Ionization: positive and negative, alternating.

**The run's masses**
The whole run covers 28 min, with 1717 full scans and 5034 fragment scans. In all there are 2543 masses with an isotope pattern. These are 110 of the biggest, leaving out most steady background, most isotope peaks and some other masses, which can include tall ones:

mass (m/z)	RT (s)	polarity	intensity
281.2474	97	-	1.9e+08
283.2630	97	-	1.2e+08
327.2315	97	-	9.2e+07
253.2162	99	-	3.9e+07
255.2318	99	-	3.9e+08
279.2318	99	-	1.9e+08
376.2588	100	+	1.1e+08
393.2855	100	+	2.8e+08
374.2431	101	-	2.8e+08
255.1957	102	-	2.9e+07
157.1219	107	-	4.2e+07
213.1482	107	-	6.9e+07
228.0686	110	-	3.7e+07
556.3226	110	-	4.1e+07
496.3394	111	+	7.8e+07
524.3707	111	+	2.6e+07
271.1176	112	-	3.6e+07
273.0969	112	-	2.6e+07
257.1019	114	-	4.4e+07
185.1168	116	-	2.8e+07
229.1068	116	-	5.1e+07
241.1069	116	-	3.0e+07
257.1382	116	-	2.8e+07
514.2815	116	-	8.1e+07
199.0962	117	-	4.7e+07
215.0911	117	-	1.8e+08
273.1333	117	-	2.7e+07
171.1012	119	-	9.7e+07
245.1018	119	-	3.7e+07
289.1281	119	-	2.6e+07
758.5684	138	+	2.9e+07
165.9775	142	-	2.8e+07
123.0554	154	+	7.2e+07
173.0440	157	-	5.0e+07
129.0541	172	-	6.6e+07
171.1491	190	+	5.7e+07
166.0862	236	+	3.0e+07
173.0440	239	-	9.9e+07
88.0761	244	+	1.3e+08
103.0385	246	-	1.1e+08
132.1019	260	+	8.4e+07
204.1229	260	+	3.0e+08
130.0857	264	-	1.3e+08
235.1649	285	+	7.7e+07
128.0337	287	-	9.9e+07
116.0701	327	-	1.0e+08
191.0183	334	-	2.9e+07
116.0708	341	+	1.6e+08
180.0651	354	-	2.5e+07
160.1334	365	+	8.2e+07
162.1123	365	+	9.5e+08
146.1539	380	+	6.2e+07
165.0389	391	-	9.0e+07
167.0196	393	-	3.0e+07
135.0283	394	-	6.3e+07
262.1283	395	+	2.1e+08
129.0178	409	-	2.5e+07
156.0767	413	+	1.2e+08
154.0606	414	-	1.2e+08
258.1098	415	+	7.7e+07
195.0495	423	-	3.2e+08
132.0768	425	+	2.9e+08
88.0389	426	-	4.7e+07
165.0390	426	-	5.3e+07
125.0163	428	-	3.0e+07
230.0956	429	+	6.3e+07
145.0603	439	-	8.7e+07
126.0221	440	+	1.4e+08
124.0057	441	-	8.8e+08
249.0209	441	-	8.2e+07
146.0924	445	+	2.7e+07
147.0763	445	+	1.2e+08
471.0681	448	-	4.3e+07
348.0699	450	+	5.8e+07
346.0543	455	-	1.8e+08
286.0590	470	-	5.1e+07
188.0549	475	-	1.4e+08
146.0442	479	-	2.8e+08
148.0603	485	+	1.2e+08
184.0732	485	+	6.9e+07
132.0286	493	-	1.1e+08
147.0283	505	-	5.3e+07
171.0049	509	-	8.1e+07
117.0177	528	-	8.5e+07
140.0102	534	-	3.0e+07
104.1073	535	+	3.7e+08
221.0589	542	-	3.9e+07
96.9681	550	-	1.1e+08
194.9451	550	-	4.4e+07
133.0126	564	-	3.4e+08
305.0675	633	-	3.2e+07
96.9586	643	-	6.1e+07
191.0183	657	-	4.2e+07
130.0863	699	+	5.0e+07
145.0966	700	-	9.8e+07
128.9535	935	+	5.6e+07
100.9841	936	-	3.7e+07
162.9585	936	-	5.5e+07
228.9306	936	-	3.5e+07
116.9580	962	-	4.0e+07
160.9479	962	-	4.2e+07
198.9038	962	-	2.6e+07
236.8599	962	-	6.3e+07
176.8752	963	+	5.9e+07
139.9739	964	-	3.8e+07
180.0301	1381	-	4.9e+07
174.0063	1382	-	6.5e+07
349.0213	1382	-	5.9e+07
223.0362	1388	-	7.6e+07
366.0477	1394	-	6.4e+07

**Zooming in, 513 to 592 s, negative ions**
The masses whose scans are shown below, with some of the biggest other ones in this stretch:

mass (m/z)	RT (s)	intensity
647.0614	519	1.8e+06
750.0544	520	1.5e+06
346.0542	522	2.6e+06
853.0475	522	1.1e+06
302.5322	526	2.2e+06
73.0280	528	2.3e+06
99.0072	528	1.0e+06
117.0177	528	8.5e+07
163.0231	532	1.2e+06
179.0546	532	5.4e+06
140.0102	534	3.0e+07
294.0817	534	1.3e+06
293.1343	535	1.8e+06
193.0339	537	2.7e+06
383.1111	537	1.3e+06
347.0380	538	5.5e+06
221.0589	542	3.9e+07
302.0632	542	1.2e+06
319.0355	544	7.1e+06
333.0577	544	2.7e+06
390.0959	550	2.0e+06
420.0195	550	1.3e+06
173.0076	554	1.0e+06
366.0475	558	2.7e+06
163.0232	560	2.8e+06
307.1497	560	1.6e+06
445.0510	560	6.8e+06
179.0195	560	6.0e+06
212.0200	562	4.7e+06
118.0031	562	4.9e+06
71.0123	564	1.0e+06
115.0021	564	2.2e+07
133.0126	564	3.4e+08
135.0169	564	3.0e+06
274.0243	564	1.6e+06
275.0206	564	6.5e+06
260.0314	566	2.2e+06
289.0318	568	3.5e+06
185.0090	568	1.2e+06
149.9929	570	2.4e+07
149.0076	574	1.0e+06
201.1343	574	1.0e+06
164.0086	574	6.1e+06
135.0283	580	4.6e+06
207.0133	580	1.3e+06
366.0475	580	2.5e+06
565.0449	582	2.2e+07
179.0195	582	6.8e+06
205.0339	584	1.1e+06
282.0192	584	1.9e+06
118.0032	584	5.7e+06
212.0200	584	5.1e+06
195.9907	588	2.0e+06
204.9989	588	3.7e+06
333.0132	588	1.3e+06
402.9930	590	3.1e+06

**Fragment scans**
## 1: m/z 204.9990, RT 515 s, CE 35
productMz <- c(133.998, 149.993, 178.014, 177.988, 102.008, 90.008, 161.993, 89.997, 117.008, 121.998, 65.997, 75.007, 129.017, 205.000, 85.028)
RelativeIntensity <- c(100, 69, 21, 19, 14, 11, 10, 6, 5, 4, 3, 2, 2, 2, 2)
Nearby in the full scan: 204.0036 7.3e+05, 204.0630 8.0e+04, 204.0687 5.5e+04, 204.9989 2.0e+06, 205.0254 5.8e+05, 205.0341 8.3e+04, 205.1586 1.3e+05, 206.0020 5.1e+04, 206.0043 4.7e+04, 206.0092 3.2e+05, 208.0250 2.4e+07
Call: Mass differences fit HCN to 177.988, HNCO to 161.993.

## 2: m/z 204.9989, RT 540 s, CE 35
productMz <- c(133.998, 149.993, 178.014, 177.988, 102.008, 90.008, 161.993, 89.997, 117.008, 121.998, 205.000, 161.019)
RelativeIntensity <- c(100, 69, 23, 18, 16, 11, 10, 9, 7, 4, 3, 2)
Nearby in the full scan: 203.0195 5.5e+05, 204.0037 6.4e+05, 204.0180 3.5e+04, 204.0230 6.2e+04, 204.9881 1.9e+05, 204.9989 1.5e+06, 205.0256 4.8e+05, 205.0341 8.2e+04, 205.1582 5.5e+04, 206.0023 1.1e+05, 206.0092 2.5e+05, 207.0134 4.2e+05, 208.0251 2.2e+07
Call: Mass differences fit HCN to 177.988, HNCO to 161.993.

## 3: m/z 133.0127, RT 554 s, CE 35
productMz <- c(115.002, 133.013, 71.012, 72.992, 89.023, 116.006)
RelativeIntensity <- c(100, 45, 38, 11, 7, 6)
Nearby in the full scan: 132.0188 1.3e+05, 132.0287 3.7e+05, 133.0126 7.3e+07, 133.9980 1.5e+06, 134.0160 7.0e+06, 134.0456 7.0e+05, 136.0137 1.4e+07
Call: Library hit: Malic acid; C4H6O5; [M-H]-; O=C(O)CC(O)C(=O)O. Belongs to Organic acids and derivatives / Hydroxy acids and derivatives.
Peak formulas, by exact mass: m/z 133.013 C4H5O5- (precursor); m/z 115.002 C4H3O4- (H2O lost); m/z 89.023 C3H5O3- (CO2 lost); m/z 72.992 C2HO3- (C2H4O2 lost); m/z 71.012 C3H3O2- (CH2O3 lost)

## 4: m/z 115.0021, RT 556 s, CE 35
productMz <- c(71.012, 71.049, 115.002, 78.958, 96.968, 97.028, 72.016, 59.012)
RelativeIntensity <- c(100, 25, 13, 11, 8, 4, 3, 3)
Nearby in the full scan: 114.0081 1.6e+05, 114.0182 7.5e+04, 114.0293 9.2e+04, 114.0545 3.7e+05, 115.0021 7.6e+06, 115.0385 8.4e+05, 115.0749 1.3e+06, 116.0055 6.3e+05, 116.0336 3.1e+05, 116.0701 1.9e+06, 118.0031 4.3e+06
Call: Comes out with scan 3, and the two masses fit one molecule, C4H6O5, as [M-H]- there and [M-H-H2O]- here. [M-H-H2O]- of C4H6O5; probably Malic acid, O=C(O)CC(O)C(=O)O or a near isomer. This ion alone may not settle the call. (p = 0.72).
Peak formulas, by exact mass: m/z 115.002 C4H3O4- (precursor); m/z 71.012 C3H3O2- (CO2 lost)

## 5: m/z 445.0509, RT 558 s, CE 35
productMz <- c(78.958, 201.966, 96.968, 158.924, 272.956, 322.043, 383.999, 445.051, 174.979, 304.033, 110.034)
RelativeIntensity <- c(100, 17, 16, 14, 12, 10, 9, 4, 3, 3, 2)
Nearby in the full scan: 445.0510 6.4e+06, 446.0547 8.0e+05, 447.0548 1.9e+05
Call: [M-H]- of Cdp-ethanolamine (C11H20N4O11P2); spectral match. NCCOP(=O)(O)OP(=O)(O)OCC1OC(n2ccc(N)nc2=O)C(O)C1O.
Peak formulas, by exact mass: m/z 445.051 C11H19N4O11P2- (precursor); m/z 383.999 C9H12N3O10P2- (*P(=O)(O)OP(=O)(O)OCC1OC(n2ccc(N)nc2=O)C(O)C1O); m/z 96.968 H2O4P- dihydrogen phosphate; m/z 78.958 O3P- metaphosphate

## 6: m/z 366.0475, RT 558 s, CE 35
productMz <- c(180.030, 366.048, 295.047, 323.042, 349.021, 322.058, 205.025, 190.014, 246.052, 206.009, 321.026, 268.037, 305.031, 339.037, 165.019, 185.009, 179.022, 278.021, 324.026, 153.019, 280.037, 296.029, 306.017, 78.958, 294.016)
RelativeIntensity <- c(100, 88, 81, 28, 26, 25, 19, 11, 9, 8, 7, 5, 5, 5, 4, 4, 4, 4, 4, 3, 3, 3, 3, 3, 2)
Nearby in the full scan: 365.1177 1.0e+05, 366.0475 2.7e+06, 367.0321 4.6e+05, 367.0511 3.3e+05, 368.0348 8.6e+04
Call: Tentative formulas, best first: C15H13ClN3O6- 0.18. Mass differences fit NH3 to 349.021, HNCO to 323.042, CO2 to 322.058, C6H8O6 to 190.014.

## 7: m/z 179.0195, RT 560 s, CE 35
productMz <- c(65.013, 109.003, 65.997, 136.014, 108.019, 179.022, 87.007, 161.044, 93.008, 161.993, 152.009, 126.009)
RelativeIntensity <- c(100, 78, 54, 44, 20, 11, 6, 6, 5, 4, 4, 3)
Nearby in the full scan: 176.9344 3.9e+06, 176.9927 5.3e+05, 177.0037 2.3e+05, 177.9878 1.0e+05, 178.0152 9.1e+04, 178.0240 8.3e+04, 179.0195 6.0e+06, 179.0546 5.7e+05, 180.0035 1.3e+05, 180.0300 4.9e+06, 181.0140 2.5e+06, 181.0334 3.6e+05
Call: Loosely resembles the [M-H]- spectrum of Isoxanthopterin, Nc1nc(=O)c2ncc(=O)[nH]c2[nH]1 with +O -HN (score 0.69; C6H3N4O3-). Mass differences fit HNCO to 136.014. Fragments with one fitting formula: 108.019 C4H2N3O-, 87.007 C3H3O3-.

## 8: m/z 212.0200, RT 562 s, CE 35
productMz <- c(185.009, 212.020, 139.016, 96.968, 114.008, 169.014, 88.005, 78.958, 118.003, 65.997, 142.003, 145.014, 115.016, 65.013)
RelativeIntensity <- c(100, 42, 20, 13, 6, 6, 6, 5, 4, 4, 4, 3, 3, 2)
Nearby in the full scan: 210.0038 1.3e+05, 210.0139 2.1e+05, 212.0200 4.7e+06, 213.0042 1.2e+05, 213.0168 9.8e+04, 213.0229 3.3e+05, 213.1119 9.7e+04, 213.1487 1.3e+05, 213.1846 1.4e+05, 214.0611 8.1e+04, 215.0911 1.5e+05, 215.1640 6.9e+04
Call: Tentative formulas, best first: C8H6NO6- 0.95. If right, neutral C8H7NO6, [M-H]-. Assuming C8H6NO6-: fragments: 185.009 C7H5O6-, 169.014 C7H5O5-, 88.005 C2H2NO3-. Mass differences fit HCN to 185.009.

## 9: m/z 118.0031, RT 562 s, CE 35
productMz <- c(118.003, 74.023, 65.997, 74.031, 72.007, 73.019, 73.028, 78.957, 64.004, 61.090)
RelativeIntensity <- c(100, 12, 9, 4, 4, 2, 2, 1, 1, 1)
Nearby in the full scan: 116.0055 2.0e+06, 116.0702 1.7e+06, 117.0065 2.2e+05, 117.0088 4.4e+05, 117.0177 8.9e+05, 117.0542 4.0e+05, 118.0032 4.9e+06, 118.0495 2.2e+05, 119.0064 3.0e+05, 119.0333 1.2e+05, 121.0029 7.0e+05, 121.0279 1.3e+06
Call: No annotation.

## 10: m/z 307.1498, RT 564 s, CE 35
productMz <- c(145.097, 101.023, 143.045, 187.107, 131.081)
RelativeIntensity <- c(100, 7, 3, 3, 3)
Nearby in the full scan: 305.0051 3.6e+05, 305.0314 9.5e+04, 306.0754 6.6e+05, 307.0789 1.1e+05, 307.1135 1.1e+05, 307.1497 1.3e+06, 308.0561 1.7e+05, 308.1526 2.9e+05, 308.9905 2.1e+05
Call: [M-H]- of C12H24N2O7, probably fructosyl-lysine, NC(CCCCNCC(=O)C(O)C(O)C(O)CO)C(=O)O. (p = 0.83). Likely class: Carboxylic acids and derivatives.
Ranked candidates for C12H24N2O7 [M-H]-: fructosyl-lysine, NC(CCCCNCC(=O)C(O)C(O)C(O)CO)C(=O)O 0.83; none of these 0.17
Peak formulas, by exact mass: m/z 145.097 C6H13N2O2- (*NCCCCC(N)C(=O)O); m/z 101.023 C4H5O3-

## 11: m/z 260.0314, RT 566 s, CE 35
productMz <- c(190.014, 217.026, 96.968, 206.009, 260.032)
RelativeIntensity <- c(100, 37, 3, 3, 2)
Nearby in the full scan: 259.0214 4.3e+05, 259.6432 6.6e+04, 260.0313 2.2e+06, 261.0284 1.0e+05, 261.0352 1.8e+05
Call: Tentative formulas, best first: C9H11NO6P- 0.78. If right, neutral C9H12NO6P, [M-H]-. Mass differences fit HNCO to 217.026.

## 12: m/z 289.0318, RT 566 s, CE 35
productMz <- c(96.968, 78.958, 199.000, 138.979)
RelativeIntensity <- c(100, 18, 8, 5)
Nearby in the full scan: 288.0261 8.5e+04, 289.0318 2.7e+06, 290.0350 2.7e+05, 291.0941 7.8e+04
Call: Likely formula C7H15O10P ([M-H]-, ion C7H14O10P-). (p = 0.98). Likely class: Organooxygen compounds.
Ranked candidates for C7H15O10P [M-H]-: O=CC(O)C(O)C(O)C(O)C(O)COP(=O)(O)O 0.11; O=P(O)(O)OCC1OC(O)(CO)C(O)C(O)C1O 0.06; none of these 0.83
Peak formulas, by exact mass: m/z 199.000 C4H8O7P- (C3H6O3 lost); m/z 96.968 H2O4P- (C7H12O6 lost); m/z 78.958 O3P-

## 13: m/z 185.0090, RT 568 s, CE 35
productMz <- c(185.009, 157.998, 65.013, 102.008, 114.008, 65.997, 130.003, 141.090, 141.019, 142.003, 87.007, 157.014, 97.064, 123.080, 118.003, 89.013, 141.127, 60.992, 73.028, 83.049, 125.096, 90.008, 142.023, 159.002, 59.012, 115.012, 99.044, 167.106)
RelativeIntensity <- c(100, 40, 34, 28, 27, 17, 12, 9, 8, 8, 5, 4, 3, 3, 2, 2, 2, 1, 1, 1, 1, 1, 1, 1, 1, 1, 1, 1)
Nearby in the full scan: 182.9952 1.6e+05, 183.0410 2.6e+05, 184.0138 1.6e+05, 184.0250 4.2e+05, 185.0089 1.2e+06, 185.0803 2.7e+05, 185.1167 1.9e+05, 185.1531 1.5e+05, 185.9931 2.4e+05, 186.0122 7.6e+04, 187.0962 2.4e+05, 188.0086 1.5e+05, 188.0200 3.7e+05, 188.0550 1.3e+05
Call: Mass differences fit HCN to 157.998, HNCO to 142.003, CO2 to 141.019. Fragments with one fitting formula: 87.007 C3H3O3-.

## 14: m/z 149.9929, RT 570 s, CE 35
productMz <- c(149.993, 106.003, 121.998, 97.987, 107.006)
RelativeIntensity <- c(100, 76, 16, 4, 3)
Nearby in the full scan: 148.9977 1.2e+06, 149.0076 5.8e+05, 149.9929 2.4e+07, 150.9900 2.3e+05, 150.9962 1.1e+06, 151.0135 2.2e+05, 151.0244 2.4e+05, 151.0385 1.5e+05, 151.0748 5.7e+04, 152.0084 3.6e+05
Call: Mass differences fit CO to 121.998, CO2 to 106.003.

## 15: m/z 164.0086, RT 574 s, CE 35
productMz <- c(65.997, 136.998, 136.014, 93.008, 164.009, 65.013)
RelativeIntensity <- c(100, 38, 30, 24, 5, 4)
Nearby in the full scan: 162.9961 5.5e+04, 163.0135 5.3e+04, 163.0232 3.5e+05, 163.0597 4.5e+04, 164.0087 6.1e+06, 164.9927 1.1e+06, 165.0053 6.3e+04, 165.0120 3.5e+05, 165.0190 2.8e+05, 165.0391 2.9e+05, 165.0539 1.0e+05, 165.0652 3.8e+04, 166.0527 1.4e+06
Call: Probably not a sample metabolite as such: magnesium adduct ion, MgC5H4N2O3-. (p = 0.56)

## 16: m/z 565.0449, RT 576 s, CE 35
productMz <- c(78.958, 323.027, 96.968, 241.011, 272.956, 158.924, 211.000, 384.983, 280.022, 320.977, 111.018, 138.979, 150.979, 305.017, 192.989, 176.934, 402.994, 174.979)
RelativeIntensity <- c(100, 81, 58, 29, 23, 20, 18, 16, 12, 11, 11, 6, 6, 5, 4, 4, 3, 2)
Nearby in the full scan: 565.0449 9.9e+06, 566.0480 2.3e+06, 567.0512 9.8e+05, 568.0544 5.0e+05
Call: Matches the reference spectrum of Uridine diphosphate glucose. Formula C15H24N2O17P2, ion [M-H]-, structure O=c1nc(O)ccn1C1OC(COP(=O)(O)OP(=O)(O)OC2OC(CO)C(O)C(O)C2O)C(O)C1O. Regioisomers cannot be ruled out by MS2. Belongs to Pyrimidine nucleotides.
Peak formulas, by exact mass: m/z 280.022 C8H11NO8P-; m/z 192.989 C5H6O6P-; m/z 174.979 C5H4O5P-; m/z 138.979 C2H4O5P-; m/z 96.968 H2O4P-; m/z 78.958 O3P-

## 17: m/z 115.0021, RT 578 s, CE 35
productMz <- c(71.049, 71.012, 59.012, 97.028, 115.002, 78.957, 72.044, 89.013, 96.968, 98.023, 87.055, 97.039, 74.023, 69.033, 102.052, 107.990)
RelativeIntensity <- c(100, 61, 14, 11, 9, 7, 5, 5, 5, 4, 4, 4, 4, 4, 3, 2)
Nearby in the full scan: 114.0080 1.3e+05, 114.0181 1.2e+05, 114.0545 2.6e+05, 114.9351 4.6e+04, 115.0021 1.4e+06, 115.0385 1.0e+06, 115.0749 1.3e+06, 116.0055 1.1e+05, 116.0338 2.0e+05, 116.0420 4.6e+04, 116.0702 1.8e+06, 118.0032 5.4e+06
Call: This mass peaks at the same time as that of scan 3, and together they fit one molecule, C4H6O5, as [M-H]- there and [M-H-H2O]- here. That would make the ion C4H3O4-.

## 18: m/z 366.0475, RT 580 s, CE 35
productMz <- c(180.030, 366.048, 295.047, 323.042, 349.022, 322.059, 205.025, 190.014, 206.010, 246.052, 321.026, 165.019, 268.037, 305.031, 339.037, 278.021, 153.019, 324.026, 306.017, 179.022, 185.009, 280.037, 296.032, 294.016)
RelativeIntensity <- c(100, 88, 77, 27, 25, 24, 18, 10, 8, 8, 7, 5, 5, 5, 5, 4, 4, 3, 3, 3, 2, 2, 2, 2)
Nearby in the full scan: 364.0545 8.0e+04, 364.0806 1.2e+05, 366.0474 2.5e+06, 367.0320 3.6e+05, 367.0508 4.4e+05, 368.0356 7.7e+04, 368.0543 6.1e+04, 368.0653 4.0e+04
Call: Tentative formulas, best first: C15H13ClN3O6- 0.14. Mass differences fit NH3 to 349.022, HNCO to 323.042, CO2 to 322.059, C6H8O6 to 190.014.

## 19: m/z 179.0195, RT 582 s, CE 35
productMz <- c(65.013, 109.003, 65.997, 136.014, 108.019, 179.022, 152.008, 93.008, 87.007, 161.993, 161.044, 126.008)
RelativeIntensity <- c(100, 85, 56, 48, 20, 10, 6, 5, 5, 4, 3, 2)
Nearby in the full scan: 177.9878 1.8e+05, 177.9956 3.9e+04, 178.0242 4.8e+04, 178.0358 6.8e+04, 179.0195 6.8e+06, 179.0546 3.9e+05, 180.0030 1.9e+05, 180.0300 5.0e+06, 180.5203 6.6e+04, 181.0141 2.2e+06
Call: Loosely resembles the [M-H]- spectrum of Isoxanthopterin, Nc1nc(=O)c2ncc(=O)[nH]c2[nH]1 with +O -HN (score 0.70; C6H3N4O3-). Mass differences fit HNCO to 136.014. Fragments with one fitting formula: 108.019 C4H2N3O-, 87.007 C3H3O3-.

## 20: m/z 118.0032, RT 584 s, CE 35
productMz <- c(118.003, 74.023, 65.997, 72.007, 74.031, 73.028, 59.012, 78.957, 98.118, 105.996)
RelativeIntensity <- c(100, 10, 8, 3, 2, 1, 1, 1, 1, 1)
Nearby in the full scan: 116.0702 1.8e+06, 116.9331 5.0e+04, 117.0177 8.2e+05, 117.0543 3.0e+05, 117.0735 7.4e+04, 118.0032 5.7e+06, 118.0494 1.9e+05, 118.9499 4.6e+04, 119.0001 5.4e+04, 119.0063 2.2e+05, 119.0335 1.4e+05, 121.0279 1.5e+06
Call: Unknown.

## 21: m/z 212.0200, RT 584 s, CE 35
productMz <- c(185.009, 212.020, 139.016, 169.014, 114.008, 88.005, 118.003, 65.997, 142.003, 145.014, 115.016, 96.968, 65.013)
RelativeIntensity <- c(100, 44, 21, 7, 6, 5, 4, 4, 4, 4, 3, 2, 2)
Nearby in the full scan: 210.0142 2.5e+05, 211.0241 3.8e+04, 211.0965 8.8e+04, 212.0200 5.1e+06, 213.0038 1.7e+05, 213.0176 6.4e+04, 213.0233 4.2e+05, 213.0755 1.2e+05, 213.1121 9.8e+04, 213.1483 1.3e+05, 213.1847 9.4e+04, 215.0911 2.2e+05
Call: Tentative formulas, best first: C8H6NO6- 0.96. If right, neutral C8H7NO6, [M-H]-. Assuming C8H6NO6-: assigned ions: 185.009 C7H5O6-, 169.014 C7H5O5-, 88.005 C2H2NO3-. Mass differences fit HCN to 185.009.

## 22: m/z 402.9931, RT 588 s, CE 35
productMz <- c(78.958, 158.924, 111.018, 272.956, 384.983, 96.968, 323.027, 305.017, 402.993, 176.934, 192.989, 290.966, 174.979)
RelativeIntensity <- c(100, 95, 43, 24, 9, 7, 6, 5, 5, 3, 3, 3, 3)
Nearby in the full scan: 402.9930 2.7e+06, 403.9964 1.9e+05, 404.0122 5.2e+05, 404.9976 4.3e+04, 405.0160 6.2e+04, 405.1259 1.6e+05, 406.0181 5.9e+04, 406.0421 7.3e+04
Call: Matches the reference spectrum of Uridine 5'-diphosphate. Formula C9H14N2O12P2, ion [M-H]-, structure O=c1ccn(C2OC(COP(=O)(O)OP(=O)(O)O)C(O)C2O)c(=O)[nH]1. Belongs to Nucleosides, nucleotides, and analogues > Pyrimidine nucleotides.
Peak formulas, by exact mass: m/z 402.993 C9H13N2O12P2- (precursor); m/z 384.983 C9H11N2O11P2- (H2O lost); m/z 323.027 C9H12N2O9P- (*OP(=O)(O)OCC1OC(n2ccc(=O)[nH]c2=O)C(O)C1O); m/z 305.017 C9H10N2O8P- (*P(=O)(O)OCC1OC(n2ccc(=O)[nH]c2=O)C(O)C1O); m/z 192.989 C5H6O6P-; m/z 174.979 C5H4O5P-; m/z 96.968 H2O4P- dihydrogen phosphate; m/z 78.958 O3P- metaphosphate

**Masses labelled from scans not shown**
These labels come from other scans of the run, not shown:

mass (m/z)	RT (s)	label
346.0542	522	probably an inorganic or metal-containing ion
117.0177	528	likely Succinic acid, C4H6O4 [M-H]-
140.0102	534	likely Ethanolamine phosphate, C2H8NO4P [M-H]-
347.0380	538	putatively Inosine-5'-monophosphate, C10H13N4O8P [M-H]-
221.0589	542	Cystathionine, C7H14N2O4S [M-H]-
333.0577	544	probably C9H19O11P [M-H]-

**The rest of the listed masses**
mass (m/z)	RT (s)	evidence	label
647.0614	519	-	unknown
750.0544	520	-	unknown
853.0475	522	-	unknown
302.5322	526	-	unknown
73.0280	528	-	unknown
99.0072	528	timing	probably [M-H-H2O]- of the molecule that gives 117.0177 (likely Succinic acid)
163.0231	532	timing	probably [M+HCOO]- of the molecule that gives 117.0177 (likely Succinic acid)
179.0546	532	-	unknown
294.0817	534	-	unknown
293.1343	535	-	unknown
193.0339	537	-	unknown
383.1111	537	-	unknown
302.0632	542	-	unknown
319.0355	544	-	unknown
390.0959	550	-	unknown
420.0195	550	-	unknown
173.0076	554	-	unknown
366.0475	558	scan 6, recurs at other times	unknown (perhaps background, or a peak's tail)
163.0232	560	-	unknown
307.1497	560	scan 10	likely fructosyl-lysine, C12H24N2O7 [M-H]-
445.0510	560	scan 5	putatively Cdp-ethanolamine, C11H20N4O11P2 [M-H]-
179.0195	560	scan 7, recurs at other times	unknown (perhaps background, or a peak's tail)
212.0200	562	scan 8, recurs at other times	unknown (perhaps background, or a peak's tail)
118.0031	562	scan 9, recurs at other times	unknown (perhaps background, or a peak's tail)
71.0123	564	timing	probably an in-source fragment of the molecule that gives 133.0126 (putatively Malic acid)
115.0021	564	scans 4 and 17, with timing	probably [M-H-H2O]- of the molecule that gives 133.0126 (putatively Malic acid)
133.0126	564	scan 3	putatively Malic acid, C4H6O5 [M-H]-
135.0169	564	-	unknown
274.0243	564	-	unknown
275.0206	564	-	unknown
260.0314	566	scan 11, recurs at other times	unknown (perhaps background, or a peak's tail)
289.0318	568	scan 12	probably C7H15O10P [M-H]-
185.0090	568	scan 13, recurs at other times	unknown (perhaps background, or a peak's tail)
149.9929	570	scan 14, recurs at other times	unknown (perhaps background, or a peak's tail)
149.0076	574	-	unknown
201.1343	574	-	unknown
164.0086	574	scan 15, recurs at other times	probably a magnesium adduct ion (perhaps background, or a peak's tail)
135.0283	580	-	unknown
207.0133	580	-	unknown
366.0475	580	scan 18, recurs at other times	unknown (perhaps background, or a peak's tail)
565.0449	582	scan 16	putatively Uridine diphosphate glucose or an isomer, C15H24N2O17P2 [M-H]-
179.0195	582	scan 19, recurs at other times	unknown (perhaps background, or a peak's tail)
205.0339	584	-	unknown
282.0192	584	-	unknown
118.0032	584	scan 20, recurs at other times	unknown (perhaps background, or a peak's tail)
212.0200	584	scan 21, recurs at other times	unknown (perhaps background, or a peak's tail)
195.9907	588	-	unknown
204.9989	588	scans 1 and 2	unknown
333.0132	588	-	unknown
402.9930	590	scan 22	putatively Uridine 5'-diphosphate, C9H14N2O12P2 [M-H]-

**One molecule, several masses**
- At 528 s, 3 masses probably come from one molecule, likely Succinic acid (C4H6O4): 117.0177 [M-H]-, 163.0231 [M+HCOO]- and 99.0072 [M-H-H2O]-.
- At 564 s, 3 masses probably come from one molecule, putatively Malic acid (C4H6O5): 133.0126 [M-H]-, 115.0021 [M-H-H2O]- and 71.0123 fragment.